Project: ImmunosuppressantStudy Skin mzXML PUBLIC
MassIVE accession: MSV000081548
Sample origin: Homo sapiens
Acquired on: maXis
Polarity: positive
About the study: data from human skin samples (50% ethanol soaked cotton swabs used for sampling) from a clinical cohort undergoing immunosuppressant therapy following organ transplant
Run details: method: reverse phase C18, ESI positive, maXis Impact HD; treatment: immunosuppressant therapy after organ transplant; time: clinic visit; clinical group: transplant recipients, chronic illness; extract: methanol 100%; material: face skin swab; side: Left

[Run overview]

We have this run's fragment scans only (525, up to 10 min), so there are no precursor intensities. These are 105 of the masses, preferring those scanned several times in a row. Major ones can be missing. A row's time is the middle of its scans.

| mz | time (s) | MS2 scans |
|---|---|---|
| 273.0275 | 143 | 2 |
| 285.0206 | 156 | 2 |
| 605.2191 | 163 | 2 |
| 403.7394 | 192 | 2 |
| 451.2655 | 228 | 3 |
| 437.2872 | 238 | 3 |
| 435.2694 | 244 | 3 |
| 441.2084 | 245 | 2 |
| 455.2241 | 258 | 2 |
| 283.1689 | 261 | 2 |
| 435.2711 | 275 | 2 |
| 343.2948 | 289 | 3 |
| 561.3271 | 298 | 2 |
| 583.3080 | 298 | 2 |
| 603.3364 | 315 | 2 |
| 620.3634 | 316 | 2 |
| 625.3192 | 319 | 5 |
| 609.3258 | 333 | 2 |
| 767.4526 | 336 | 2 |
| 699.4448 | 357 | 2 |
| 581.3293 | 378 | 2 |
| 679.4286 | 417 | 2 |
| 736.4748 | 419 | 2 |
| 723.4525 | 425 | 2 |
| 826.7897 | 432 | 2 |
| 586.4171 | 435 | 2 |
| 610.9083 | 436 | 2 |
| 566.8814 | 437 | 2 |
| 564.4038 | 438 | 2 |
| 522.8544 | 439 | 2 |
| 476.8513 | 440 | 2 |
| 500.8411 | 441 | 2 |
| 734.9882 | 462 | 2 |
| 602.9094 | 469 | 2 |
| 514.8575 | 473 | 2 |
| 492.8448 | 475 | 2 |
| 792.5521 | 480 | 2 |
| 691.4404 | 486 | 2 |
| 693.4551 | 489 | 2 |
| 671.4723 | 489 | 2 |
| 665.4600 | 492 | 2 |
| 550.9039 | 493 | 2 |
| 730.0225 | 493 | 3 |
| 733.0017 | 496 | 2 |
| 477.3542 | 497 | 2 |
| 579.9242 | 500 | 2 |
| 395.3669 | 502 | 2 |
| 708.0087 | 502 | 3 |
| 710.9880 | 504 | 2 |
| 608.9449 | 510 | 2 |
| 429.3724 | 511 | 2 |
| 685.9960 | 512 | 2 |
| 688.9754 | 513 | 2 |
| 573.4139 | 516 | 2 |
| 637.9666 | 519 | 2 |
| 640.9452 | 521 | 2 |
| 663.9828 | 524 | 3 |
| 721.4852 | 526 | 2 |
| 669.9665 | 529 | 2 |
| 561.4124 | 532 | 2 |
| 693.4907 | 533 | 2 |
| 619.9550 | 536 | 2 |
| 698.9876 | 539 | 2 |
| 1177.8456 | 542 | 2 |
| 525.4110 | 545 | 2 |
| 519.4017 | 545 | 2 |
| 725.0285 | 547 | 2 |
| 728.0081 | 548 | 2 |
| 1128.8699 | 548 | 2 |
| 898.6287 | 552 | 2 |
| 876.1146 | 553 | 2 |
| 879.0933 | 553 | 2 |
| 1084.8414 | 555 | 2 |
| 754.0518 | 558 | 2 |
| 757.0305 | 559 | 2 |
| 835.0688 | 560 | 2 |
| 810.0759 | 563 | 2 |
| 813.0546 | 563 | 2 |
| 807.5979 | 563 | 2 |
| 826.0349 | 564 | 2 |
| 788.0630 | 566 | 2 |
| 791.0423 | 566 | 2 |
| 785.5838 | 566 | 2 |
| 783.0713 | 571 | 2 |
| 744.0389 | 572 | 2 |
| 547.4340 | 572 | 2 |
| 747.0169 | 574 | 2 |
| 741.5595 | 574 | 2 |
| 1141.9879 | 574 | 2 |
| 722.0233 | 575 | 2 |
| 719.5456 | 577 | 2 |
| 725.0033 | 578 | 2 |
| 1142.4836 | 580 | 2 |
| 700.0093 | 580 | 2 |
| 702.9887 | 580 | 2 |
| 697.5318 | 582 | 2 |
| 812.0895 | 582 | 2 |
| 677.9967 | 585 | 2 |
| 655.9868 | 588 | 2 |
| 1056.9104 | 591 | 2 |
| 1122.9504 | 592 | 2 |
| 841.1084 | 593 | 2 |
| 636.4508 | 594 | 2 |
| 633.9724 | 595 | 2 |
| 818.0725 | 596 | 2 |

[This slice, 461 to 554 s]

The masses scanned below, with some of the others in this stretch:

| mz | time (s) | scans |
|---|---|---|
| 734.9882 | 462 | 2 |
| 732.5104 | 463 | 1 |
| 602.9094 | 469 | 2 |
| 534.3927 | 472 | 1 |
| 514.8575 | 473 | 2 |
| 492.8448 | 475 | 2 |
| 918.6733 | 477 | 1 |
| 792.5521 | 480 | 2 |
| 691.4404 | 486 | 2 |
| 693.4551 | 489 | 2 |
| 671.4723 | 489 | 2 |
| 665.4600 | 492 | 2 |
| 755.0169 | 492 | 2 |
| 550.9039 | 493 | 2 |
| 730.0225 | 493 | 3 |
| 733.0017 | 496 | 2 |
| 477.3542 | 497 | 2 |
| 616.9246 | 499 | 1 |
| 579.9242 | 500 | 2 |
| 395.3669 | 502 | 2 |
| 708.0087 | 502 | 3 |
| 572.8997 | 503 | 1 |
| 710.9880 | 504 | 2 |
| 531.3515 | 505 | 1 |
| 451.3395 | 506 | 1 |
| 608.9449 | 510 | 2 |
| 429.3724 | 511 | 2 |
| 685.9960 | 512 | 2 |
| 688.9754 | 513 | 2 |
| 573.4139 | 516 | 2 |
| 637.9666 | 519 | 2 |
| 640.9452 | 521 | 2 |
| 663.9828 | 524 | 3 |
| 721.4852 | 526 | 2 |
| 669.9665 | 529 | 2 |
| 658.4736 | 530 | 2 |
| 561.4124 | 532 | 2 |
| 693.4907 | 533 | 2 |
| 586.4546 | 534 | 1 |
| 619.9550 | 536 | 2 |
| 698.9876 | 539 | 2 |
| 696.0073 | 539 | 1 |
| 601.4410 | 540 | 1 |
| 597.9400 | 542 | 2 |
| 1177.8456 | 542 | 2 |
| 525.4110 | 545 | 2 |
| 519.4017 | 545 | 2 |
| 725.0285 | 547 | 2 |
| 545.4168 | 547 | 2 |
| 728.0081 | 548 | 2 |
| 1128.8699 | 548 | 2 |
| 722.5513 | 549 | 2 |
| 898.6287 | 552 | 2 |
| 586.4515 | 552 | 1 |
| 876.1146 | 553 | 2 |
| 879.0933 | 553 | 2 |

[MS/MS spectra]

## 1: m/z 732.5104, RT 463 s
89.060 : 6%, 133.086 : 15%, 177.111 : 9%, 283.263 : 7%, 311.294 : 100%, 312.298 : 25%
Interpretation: Low-mass fragments fit 89.060 C4H9O2+.

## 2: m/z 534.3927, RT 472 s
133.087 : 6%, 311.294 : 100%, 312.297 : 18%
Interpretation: Candidate ion formulas, none certain: C28H57NO6P+ 0.55. Top candidate: [M+H]+ of C28H56NO6P.

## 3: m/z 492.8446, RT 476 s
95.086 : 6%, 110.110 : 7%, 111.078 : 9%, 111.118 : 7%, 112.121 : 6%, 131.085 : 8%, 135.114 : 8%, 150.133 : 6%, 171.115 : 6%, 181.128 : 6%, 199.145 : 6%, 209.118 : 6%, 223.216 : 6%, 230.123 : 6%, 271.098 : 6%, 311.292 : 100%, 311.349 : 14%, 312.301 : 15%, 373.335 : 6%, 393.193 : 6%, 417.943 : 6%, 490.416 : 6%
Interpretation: Low-mass fragments fit 111.118 C8H15+, 95.086 C7H11+.

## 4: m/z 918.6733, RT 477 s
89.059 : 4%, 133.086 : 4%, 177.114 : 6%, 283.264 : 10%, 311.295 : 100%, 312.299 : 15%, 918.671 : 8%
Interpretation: Tentatively CCCCCCCCCCCCCCCCCC(=O)OCCOCCOCCOCCOCCOCCOCCOCCOCCOCCOCCOCCOCCOCCO or a related isomer (C46H92O16, [M+NH4]+). (p = 0.52).
Peak formulas, by exact mass:
  89.059 = C4H9O2+
  918.671 = C46H96NO16+ precursor

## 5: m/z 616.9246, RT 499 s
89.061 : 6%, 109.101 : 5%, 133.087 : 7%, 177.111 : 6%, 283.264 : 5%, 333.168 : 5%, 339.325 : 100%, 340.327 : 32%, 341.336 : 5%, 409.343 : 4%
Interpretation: Low-mass fragments fit 89.061 C4H9O2+.

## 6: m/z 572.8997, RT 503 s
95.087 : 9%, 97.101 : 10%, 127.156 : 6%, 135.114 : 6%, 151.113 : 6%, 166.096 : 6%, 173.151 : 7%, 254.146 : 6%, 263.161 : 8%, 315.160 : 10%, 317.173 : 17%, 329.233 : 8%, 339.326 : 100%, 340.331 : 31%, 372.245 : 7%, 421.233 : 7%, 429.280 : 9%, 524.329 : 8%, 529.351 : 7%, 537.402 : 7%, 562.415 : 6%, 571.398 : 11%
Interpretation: Low-mass fragments fit 151.113 C10H15O+, 97.101 C7H13+, 95.087 C7H11+.

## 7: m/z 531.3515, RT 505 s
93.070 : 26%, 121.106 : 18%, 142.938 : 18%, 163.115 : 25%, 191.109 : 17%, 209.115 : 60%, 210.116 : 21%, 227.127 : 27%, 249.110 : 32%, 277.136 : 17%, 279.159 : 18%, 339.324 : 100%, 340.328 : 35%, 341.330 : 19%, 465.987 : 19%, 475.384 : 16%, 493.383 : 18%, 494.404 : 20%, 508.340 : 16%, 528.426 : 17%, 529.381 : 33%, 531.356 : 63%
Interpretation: Low-mass fragments fit 93.070 C7H9+.

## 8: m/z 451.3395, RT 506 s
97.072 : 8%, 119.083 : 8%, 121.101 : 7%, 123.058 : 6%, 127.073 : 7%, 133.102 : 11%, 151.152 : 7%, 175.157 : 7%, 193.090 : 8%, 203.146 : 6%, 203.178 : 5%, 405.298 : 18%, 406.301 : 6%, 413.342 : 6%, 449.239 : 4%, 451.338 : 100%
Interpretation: Losses from the precursor: C2H6O to 405.298. Low-mass fragments fit 121.101 C9H13+.

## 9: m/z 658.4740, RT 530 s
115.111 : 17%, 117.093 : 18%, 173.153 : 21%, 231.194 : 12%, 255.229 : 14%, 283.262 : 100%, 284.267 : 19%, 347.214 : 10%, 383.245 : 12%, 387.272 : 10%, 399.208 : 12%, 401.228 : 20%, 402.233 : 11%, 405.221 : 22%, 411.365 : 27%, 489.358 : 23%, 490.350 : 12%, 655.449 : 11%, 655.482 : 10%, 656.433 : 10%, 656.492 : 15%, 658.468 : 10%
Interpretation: Ion formula probably C32H68NO12+. This spectrum alone may not be enough to confirm it.

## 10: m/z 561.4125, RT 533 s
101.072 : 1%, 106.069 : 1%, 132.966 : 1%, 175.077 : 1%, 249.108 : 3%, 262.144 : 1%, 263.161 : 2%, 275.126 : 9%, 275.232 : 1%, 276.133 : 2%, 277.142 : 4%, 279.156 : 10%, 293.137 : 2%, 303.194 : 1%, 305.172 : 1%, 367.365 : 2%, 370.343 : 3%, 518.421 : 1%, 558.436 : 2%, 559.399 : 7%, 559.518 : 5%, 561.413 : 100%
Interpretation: Ion formula probably C32H58NaO6+. This ion alone may not settle the call. (p = 0.68).
Peak formulas, by exact mass:
  263.161 = C14H24NaO3+
  275.126 = C14H20NaO4+
  276.133 = C14H21NaO4+•
  277.142 = C14H22NaO4+
  279.156 = C14H24NaO4+
  305.172 = C16H26NaO4+
  561.413 = C32H58NaO6+ precursor

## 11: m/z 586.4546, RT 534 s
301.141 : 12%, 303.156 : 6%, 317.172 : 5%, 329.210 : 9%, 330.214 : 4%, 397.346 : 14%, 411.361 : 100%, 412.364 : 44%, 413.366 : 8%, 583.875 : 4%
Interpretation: Ion formula probably C37H61O5+. What was isolated is the M+1 isotope of that ion. (p = 0.68)

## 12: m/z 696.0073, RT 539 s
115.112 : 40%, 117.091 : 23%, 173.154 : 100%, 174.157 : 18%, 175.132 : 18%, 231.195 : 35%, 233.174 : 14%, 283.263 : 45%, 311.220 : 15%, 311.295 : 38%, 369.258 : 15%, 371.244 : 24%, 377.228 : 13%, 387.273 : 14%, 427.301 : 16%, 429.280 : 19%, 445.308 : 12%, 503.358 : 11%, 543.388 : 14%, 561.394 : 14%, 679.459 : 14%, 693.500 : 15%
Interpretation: Low-mass fragments fit 117.091 C6H13O2+, 115.112 C7H15O+.

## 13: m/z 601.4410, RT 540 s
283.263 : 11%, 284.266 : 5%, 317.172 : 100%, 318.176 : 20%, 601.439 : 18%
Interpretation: Likely formula C35H62O6 ([M+Na]+, ion C35H62NaO6+). This ion alone may not settle the call. (p = 0.71).
Peak formulas, by exact mass:
  317.172 = C17H26NaO4+
  601.439 = C35H62NaO6+ precursor

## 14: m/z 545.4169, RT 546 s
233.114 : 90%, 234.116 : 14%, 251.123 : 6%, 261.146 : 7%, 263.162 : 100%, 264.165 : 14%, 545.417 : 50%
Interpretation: Ion formula probably C34H57O5+. This scan alone may not settle the call.

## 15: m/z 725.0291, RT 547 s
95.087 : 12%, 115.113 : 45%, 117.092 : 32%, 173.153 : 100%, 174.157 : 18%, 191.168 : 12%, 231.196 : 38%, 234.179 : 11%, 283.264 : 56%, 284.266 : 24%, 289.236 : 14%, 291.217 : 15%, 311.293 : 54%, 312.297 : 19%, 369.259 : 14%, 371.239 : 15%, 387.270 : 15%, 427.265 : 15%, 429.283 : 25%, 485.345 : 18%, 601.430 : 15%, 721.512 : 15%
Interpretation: Low-mass fragments fit 117.092 C6H13O2+, 95.087 C7H11+.

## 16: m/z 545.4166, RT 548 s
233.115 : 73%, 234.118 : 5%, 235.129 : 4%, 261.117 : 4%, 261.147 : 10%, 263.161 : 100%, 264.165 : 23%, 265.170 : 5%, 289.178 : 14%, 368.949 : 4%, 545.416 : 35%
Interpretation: Ion formula probably C34H57O5+. This scan alone may not settle the call.

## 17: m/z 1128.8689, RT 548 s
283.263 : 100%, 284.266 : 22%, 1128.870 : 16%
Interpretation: Ion formula probably C60H122NO17+. (p = 0.50).
Ranked candidates for C60H118O17 [M+NH4]+:
  CCCCCCCCCCCCCCCC(=O)OCCOCCOCCOCCOCCOCCOCCOCCOCCOCCOCCOCCOCCOCCOC(=O)CCCCCCCCCCCCCCC (in silico) (0.14)
  none of these (0.86)

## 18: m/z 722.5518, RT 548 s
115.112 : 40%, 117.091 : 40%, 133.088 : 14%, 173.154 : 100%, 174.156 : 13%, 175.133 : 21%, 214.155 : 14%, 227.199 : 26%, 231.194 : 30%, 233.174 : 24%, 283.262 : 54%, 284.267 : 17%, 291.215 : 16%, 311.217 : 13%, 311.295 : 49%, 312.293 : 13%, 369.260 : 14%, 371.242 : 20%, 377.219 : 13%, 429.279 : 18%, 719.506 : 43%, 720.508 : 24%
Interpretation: Low-mass fragments fit 115.112 C7H15O+.

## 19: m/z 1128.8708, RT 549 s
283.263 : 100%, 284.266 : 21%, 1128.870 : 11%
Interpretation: Ion formula probably C60H122NO17+. (p = 0.50).
Ranked candidates for C60H118O17 [M+NH4]+:
  CCCCCCCCCCCCCCCC(=O)OCCOCCOCCOCCOCCOCCOCCOCCOCCOCCOCCOCCOCCOCCOC(=O)CCCCCCCCCCCCCCC (in silico) (0.14)
  none of these (0.86)

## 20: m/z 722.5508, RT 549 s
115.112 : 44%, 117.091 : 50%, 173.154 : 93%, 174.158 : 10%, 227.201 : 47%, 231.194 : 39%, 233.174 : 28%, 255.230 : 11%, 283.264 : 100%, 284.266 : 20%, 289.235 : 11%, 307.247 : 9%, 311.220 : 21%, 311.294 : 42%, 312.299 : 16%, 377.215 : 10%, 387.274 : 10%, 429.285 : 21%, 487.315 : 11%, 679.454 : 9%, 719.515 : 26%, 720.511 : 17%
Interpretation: Low-mass fragments fit 173.154 C10H21O2+, 115.112 C7H15O+.

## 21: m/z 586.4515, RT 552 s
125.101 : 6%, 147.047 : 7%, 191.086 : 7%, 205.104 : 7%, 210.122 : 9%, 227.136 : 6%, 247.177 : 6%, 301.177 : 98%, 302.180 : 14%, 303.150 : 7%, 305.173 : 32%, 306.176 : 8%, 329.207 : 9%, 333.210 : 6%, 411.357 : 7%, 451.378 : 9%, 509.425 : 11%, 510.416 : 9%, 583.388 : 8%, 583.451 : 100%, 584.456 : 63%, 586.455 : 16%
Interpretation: Not annotated.

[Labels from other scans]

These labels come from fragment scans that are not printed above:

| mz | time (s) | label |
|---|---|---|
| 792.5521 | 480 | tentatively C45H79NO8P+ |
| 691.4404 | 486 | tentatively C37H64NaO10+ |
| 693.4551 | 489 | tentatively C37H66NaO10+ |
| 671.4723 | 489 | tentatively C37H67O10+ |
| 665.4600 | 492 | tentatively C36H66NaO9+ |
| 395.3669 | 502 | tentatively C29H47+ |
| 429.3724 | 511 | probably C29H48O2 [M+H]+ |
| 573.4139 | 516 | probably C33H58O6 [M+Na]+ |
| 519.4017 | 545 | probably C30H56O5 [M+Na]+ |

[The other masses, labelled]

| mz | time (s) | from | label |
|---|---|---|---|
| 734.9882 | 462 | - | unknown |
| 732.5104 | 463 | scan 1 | unknown |
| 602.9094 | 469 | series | probably a PEG-type polymer or detergent, one of a series 44.026 Da apart in neutral mass |
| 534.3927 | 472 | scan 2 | unknown |
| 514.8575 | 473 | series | probably a PEG-type polymer or detergent, one of a series 44.026 Da apart in neutral mass |
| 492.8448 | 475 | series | probably a PEG-type polymer or detergent, one of a series 44.026 Da apart in neutral mass |
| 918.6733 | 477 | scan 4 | tentatively CCCCCCCCCCCCCCCCCC(=O)OCCOCCOCCOCCOCCOCCOCCOCCOCCOCCOCCOCCOCCOCCO or an isomer, C46H92O16 [M+NH4]+, usually a lab contaminant |
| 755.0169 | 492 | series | probably a PEG-type polymer or detergent, one of a series 44.026 Da apart in neutral mass |
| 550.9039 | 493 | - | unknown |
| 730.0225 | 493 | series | probably a PEG-type polymer or detergent, one of a series 44.026 Da apart in neutral mass |
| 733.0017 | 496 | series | probably a PEG-type polymer or detergent, one of a series 44.026 Da apart in neutral mass |
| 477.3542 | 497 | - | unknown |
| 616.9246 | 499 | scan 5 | unknown |
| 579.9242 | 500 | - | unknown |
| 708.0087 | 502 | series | probably a PEG-type polymer or detergent, one of a series 44.026 Da apart in neutral mass |
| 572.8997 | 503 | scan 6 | unknown |
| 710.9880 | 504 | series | probably a PEG-type polymer or detergent, one of a series 44.026 Da apart in neutral mass |
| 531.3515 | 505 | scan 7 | unknown |
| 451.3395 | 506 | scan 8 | unknown |
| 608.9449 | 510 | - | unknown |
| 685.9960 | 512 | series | probably a PEG-type polymer or detergent, one of a series 44.026 Da apart in neutral mass |
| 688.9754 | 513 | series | probably a PEG-type polymer or detergent, one of a series 44.026 Da apart in neutral mass |
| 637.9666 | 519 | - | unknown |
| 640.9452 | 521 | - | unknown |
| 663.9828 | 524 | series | probably a PEG-type polymer or detergent, one of a series 44.026 Da apart in neutral mass |
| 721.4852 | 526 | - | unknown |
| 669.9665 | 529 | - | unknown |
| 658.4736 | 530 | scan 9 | tentatively C32H68NO12+ |
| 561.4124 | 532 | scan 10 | tentatively C32H58NaO6+ |
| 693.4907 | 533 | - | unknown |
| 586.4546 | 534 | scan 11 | perhaps an isotope peak of C37H61O5+ |
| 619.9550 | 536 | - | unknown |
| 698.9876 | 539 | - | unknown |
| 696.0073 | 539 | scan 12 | unknown |
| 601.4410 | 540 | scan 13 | probably C35H62O6 [M+Na]+ |
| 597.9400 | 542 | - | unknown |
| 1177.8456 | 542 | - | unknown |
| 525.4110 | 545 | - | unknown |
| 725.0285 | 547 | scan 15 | unknown |
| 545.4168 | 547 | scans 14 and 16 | tentatively C34H57O5+ |
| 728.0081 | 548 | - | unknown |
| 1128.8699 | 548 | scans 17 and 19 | tentatively C60H122NO17+ |
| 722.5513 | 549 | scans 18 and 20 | unknown |
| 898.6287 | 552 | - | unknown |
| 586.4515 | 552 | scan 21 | unknown |
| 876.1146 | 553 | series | probably a PEG-type polymer or detergent, one of a series 44.026 Da apart in neutral mass |
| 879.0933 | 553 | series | probably a PEG-type polymer or detergent, one of a series 44.026 Da apart in neutral mass |